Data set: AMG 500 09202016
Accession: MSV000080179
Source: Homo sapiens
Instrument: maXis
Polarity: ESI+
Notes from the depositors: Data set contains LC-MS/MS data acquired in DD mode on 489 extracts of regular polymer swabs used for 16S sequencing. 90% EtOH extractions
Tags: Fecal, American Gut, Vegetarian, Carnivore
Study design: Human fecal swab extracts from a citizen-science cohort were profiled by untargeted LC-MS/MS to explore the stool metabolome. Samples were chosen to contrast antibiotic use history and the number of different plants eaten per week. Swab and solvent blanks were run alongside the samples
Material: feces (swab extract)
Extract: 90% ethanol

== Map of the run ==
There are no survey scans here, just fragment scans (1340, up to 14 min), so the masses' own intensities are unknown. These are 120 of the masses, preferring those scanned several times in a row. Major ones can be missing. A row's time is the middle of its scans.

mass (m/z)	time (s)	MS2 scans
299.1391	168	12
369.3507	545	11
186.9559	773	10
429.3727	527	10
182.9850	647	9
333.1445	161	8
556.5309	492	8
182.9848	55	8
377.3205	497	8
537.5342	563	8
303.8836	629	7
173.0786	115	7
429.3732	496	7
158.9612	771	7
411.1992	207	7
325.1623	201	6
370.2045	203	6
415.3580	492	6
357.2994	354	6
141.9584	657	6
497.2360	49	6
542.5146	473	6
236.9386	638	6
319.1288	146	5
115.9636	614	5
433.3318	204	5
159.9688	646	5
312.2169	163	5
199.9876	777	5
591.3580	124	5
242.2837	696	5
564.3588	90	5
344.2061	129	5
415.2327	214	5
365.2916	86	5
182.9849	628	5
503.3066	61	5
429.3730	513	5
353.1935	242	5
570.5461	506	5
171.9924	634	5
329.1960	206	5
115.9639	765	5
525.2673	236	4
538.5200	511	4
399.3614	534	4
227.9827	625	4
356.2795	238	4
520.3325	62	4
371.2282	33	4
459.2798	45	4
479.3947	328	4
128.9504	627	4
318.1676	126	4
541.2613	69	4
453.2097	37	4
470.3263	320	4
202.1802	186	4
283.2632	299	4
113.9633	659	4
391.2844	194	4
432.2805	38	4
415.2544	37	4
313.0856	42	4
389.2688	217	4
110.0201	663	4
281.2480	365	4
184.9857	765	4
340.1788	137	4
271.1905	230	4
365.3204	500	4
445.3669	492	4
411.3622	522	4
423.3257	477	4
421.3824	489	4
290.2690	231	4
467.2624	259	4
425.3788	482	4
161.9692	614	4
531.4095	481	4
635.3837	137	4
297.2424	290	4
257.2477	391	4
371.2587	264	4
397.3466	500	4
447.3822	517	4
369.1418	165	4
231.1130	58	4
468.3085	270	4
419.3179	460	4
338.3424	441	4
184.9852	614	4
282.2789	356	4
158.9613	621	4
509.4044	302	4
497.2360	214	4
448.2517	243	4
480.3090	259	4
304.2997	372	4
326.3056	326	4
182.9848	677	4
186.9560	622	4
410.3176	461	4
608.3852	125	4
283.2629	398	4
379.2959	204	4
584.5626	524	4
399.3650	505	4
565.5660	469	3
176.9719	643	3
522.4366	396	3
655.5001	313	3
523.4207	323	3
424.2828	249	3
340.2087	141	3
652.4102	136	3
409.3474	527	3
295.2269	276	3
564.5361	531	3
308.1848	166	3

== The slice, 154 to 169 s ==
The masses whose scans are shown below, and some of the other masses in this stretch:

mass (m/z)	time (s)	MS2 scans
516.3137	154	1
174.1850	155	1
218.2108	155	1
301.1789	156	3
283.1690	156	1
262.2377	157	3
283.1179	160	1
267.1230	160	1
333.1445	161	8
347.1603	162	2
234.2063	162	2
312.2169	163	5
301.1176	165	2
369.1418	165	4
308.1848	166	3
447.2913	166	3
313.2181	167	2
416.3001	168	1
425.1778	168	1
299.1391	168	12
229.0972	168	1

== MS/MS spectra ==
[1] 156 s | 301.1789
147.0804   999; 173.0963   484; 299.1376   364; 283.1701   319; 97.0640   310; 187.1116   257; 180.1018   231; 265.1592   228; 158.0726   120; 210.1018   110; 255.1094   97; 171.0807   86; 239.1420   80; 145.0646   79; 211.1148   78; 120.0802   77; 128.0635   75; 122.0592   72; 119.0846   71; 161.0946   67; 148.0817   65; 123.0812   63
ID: Ion C19H25O3+, likely [M+H]+ of C19H24O3; structure open.
Chance of each structure for C19H24O3 [M+H]+:
- CC12C=CC(=O)C=C1CCC1C2C(O)CC2(C)C(=O)CCC12 (15%)
- 17beta-Hydroxy-3-methoxyestra-1,3,5(10)-trien-16-one, COc1ccc2c(c1)CCC1C2CCC2(C)C(O)C(=O)CC12 (4%)
- COc1ccc2c(c1)CCC1C2CCC2(C)OC(=O)CCC12 (3%)
- other (78%)
Peaks:
- 97.0640 C6H9O+
- 119.0846 C9H11+
- 145.0646 C10H9O+
- 147.0804 C10H11O+
- 158.0726 C11H10O+•
- 171.0807 C12H11O+
- 173.0963 C12H13O+
- 187.1116 C13H15O+
- 239.1420 C17H19O+ (C2H6O2 lost)
- 265.1592 C19H21O+ (2 H2O lost)

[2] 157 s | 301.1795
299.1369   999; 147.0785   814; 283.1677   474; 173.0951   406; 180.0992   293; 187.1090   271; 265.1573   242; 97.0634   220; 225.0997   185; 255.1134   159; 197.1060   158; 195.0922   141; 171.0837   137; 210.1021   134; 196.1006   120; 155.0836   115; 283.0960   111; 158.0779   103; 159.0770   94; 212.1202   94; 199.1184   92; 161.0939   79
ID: The ion is C19H25O3+. Some main peaks are unassigned, so the spectrum may be mixed.

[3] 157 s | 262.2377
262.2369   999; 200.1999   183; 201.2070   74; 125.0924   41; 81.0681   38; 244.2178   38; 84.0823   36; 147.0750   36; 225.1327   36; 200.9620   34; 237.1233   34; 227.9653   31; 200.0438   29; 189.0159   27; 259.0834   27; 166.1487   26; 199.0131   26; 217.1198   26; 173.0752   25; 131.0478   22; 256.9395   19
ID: Best ion formula, uncertain: C14H32NO3+. This scan alone may not settle the call.

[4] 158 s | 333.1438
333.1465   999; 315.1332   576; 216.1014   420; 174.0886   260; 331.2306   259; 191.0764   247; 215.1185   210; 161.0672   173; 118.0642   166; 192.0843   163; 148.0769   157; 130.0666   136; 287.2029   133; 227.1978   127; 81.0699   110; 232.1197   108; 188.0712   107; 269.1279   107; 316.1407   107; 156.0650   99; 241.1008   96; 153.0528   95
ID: Precursor loses H2O to 315.1332, CH2O2 + H2O to 269.1279. Low-mass fragments fit 118.0642 C8H8N+, 81.0699 C6H9+.

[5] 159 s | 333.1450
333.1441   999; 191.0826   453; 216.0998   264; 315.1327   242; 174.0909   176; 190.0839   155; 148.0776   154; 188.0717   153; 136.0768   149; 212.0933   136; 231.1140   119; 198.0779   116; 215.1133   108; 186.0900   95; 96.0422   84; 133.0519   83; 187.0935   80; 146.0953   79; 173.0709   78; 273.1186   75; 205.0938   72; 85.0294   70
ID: Best ion formula, uncertain: C17H21N2O5+. This scan alone may not settle the call.

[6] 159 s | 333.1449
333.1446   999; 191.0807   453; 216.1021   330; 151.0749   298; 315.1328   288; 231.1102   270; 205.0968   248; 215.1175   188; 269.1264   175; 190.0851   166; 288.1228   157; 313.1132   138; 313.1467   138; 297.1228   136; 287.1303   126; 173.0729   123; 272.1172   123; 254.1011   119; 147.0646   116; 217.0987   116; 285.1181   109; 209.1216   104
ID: Ion C17H21N2O5+, likely [M+H]+ of C17H20N2O5; structure open. This scan alone may not settle the call.
Peaks:
- 147.0646 C6H11O4+
- 151.0749 C9H11O2+
- 190.0851 C11H12NO2+
- 191.0807 C10H11N2O2+
- 205.0968 C11H13N2O2+
- 215.1175 C13H15N2O+
- 216.1021 C13H14NO2+
- 254.1011 C12H16NO5+ (C5H5N lost)
- 269.1264 C16H17N2O2+ (CH2O2 + H2O lost)
- 288.1228 C16H18NO4+ (CH3NO lost)
- 297.1228 C17H17N2O3+ (2 H2O lost)
- 315.1328 C17H19N2O4+ (H2O lost)
- 333.1446 C17H21N2O5+ (precursor)

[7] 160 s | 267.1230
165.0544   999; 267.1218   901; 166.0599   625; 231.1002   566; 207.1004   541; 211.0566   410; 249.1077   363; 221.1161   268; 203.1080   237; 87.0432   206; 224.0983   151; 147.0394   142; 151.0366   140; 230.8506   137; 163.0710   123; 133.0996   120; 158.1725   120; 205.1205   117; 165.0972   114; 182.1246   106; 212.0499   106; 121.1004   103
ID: Ion C14H19O5+, likely [M+H]+ of C14H18O5; structure open.

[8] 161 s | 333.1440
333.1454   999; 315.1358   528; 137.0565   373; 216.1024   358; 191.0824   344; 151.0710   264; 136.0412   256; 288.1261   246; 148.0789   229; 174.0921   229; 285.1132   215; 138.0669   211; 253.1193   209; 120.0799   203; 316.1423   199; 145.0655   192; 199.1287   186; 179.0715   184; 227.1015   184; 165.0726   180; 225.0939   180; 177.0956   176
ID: Best ion formula, uncertain: C17H21N2O5+. This scan alone may not settle the call.

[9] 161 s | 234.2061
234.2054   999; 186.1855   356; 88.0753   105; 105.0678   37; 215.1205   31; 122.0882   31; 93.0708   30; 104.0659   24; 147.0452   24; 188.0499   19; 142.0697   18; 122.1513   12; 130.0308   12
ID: The ion is C12H28NO3+.
Chance of each structure:
- 12-Hydroxy lauric acid, O=C(O)CCCCCCCCCCCO as [M+NH4]+ (23%)
- N,N-bis(2-hydroxyethyl)octan-1-amine oxide, CCCCCCCC[N+]([O-])(CCO)CCO as [M+H]+ (8%)
- other (69%)
Peaks:
- 88.0753 C4H10NO+
- 186.1855 C11H24NO+ (CH4O2 lost)
- 234.2054 C12H28NO3+ (precursor)

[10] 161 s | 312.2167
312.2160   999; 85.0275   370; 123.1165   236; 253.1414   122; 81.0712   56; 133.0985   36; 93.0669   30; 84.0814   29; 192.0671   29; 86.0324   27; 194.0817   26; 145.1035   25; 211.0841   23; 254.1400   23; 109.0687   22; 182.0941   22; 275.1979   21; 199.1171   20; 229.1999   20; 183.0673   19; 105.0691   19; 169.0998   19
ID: The ion is C17H30NO4+.
Peaks:
- 84.0814 C5H10N+
- 85.0275 C4H5O2+
- 105.0691 C8H9+
- 123.1165 C9H15+
- 312.2160 C17H30NO4+ (precursor)

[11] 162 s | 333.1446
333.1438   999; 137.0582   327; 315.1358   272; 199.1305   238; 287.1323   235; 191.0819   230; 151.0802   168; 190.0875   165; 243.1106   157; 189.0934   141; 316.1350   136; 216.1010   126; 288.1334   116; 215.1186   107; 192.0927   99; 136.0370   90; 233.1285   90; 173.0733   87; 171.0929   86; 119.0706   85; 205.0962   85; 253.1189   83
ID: Best ion formula, uncertain: C17H21N2O5+. This scan alone may not settle the call.

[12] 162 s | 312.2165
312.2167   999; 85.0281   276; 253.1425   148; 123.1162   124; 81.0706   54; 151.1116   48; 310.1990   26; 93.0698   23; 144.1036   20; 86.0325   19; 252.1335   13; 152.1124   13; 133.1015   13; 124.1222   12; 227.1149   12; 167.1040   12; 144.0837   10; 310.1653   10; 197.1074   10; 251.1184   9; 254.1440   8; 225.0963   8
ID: The ion is C17H30NO4+. Class: Fatty Acyls.
Peaks:
- 81.0706 C6H9+
- 85.0281 C4H5O2+
- 93.0698 C7H9+
- 123.1162 C9H15+
- 133.1015 C10H13+
- 151.1116 C10H15O+
- 253.1425 C14H21O4+ (C3H9N lost)
- 312.2167 C17H30NO4+ (precursor)

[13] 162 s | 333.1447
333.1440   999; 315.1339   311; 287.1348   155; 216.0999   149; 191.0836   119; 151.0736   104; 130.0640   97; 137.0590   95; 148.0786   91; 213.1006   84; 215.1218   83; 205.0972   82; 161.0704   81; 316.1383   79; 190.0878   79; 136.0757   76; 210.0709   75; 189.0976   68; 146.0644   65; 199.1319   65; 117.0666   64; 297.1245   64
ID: Best ion formula, uncertain: C17H21N2O5+.

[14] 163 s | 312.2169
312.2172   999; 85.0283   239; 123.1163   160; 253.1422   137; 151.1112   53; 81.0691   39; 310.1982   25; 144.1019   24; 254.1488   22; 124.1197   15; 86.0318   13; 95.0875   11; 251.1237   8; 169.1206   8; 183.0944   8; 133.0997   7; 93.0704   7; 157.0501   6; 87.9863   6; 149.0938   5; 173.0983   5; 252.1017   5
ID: CAR 10:2, C17H29NO4, [M+H]+; acylcarnitine by its class-specific fragments.
Peaks:
- 81.0691 C6H9+
- 85.0283 C4H5O2+
- 123.1163 C9H15+
- 144.1019 C7H14NO2+
- 151.1112 C10H15O+
- 253.1422 C14H21O4+ (C3H9N lost)
- 312.2172 C17H30NO4+ (precursor)

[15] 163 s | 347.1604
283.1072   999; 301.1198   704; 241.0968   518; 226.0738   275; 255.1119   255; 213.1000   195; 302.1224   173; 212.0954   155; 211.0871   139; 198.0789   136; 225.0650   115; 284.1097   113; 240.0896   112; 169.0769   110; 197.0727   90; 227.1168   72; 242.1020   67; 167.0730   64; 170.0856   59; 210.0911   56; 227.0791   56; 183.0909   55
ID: Ion C18H23N2O5+, likely [M+H]+ of C18H22N2O5; structure open.
Peaks:
- 183.0909 C12H11N2+
- 198.0789 C12H10N2O+•
- 210.0911 C14H12NO+
- 211.0871 C13H11N2O+
- 213.1000 C10H15NO4+•
- 226.0738 C13H10N2O2+•
- 227.1168 C14H15N2O+
- 240.0896 C14H12N2O2+•
- 241.0968 C14H13N2O2+
- 255.1119 C15H15N2O2+ (C3H8O3 lost)
- 283.1072 C16H15N2O3+

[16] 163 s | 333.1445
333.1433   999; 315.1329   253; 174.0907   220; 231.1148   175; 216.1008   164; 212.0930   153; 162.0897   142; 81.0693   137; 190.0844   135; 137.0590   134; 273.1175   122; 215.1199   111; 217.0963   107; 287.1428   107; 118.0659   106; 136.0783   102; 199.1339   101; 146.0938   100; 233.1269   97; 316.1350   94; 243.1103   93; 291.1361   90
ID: Best ion formula, uncertain: C17H21N2O5+. This scan alone may not settle the call.

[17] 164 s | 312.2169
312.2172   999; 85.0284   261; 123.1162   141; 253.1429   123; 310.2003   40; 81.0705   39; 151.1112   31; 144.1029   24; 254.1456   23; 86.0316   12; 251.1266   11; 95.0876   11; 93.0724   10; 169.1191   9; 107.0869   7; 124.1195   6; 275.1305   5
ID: Fragments are those of a acylcarnitine. Mass fits CAR 10:2, C17H29NO4, as [M+H]+.
Peaks:
- 81.0705 C6H9+
- 85.0284 C4H5O2+
- 123.1162 C9H15+
- 151.1112 C10H15O+
- 253.1429 C14H21O4+ (C3H9N lost)
- 312.2172 C17H30NO4+ (precursor)

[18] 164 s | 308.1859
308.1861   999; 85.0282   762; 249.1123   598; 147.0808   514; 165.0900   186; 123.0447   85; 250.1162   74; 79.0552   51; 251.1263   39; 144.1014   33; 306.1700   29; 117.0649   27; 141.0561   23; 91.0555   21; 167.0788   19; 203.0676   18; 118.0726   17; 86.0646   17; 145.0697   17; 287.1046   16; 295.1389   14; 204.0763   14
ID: The ion is C17H26NO4+.
Peaks:
- 85.0282 C4H5O2+
- 123.0447 C7H7O2+
- 144.1014 C7H14NO2+
- 147.0808 C10H11O+
- 165.0900 C10H13O2+
- 249.1123 C14H17O4+ (C3H9N lost)
- 251.1263 C14H19O4+ (C3H7N lost)
- 308.1861 C17H26NO4+ (precursor)

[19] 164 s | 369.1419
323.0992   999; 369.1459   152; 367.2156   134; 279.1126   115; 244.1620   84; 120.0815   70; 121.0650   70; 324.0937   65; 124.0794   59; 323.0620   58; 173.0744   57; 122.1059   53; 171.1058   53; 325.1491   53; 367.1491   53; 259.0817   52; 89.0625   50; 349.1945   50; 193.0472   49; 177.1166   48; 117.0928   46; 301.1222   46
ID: Appears at about the same time as scan 15, and together they fit one molecule, C18H22N2O5, as [M+H]+ there and [M+Na]+ here. So this ion is probably C18H22N2NaO5+.
Peaks:
- 120.0815 C8H10N+
- 121.0650 C8H9O+
- 193.0472 C8H10NaO4+
- 279.1126 C17H15N2O2+
- 323.0992 C16H16N2NaO4+ (C2H6O lost)

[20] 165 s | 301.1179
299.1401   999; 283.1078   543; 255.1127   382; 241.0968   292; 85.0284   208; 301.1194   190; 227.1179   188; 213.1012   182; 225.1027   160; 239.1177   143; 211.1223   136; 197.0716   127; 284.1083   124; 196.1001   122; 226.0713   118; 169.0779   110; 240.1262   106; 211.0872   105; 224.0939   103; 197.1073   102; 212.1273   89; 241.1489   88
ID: Ion C16H17N2O4+, likely [M+H]+ of C16H16N2O4; structure open.
Peaks:
- 85.0284 C4H5O2+
- 196.1001 C13H12N2+•
- 197.1073 C13H13N2+
- 211.0872 C13H11N2O+ (C3H6O3 lost)
- 211.1223 C14H15N2+ (C2H2O4 lost)
- 213.1012 C13H13N2O+ (C3H4O3 lost)
- 224.0939 C14H12N2O+•
- 225.1027 C14H13N2O+ (C2H4O3 lost)
- 227.1179 C14H15N2O+ (C2H2O3 lost)
- 239.1177 C15H15N2O+ (CH2O3 lost)
- 240.1262 C15H16N2O+•
- 241.0968 C14H13N2O2+ (C2H4O2 lost)
- 255.1127 C15H15N2O2+ (CH2O2 lost)
- 283.1078 C16H15N2O3+ (H2O lost)
- 301.1194 C16H17N2O4+ (precursor)

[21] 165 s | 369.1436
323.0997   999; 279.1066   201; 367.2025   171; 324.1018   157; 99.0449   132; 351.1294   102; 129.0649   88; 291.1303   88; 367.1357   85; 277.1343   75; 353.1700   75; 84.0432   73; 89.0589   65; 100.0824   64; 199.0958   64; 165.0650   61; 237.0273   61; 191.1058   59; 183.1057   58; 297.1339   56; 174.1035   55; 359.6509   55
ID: Elutes with scan 15, and the two masses fit one molecule, C18H22N2O5, as [M+H]+ there and [M+Na]+ here. Going by this scan only: Low-mass fragments fit 129.0649 C5H9N2O2+, 89.0589 C4H9O2+.

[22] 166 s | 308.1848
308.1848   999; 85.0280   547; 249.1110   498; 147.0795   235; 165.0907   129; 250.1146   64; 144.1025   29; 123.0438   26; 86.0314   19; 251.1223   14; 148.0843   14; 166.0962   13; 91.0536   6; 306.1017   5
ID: The ion is C17H26NO4+.
Peaks:
- 85.0280 C4H5O2+
- 123.0438 C7H7O2+
- 144.1025 C7H14NO2+
- 147.0795 C10H11O+
- 165.0907 C10H13O2+
- 249.1110 C14H17O4+ (C3H9N lost)
- 308.1848 C17H26NO4+ (precursor)

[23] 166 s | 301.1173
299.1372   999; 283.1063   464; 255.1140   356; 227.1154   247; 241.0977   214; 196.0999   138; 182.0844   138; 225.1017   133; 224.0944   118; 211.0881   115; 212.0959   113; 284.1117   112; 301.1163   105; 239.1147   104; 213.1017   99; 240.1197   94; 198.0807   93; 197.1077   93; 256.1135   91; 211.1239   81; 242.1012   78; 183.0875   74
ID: Ion C16H17N2O4+, likely [M+H]+ of C16H16N2O4; structure open.

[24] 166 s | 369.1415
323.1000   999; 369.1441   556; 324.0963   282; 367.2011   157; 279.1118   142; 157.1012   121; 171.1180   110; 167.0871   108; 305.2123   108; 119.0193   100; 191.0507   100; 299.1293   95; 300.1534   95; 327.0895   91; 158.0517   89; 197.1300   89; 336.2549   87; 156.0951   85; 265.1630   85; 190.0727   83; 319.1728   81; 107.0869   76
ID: Comes out with scan 15, and the two masses fit one molecule, C18H22N2O5, as [M+H]+ there and [M+Na]+ here. From this scan alone: Precursor loses C2H6O to 323.1000. Low-mass fragments fit 157.1012 C12H13+.

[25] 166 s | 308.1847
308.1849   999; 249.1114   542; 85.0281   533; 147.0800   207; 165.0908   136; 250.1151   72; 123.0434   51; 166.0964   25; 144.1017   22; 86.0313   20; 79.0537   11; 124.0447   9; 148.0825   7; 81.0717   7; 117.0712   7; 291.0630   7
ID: The ion is C17H26NO4+.
Peaks:
- 85.0281 C4H5O2+
- 123.0434 C7H7O2+
- 144.1017 C7H14NO2+
- 147.0800 C10H11O+
- 165.0908 C10H13O2+
- 249.1114 C14H17O4+ (C3H9N lost)
- 308.1849 C17H26NO4+ (precursor)

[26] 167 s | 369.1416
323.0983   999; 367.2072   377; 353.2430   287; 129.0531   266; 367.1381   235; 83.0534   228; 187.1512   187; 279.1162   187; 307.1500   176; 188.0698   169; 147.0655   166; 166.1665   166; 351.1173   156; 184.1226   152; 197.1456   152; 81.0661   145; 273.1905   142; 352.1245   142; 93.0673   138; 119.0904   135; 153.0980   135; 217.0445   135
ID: Elutes with scan 15, and the two masses fit one molecule, C18H22N2O5, as [M+H]+ there and [M+Na]+ here. That would make the ion C18H22N2NaO5+.

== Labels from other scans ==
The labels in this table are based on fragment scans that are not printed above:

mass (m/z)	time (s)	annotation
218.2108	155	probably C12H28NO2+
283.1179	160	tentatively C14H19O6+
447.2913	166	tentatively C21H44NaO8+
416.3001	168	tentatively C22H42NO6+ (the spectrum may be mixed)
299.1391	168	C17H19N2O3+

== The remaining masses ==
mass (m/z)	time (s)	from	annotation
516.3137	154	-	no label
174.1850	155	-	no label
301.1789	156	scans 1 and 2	probably C19H24O3 [M+H]+
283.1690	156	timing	probably [M+H-H2O]+ of the molecule that gives 301.1789 (C19H24O3)
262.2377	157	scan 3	tentatively C14H32NO3+
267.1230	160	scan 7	probably C14H18O5 [M+H]+
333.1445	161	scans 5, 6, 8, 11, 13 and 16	probably C17H20N2O5 [M+H]+
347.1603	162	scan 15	probably C18H22N2O5 [M+H]+
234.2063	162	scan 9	C12H28NO3+
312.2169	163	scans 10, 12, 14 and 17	CAR 10:2, C17H29NO4 [M+H]+
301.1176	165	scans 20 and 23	probably C16H16N2O4 [M+H]+
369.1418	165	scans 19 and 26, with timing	probably [M+Na]+ of the molecule that gives 347.1603 (C18H22N2O5)
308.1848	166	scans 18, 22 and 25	C17H26NO4+
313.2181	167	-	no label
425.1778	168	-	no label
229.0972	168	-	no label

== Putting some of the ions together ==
- At 156 s, 2 masses probably come from one molecule, C19H24O3: 301.1789 [M+H]+ and 283.1690 [M+H-H2O]+.
- At 162 s, 2 masses probably come from one molecule, C18H22N2O5: 347.1603 [M+H]+ and 369.1418 [M+Na]+.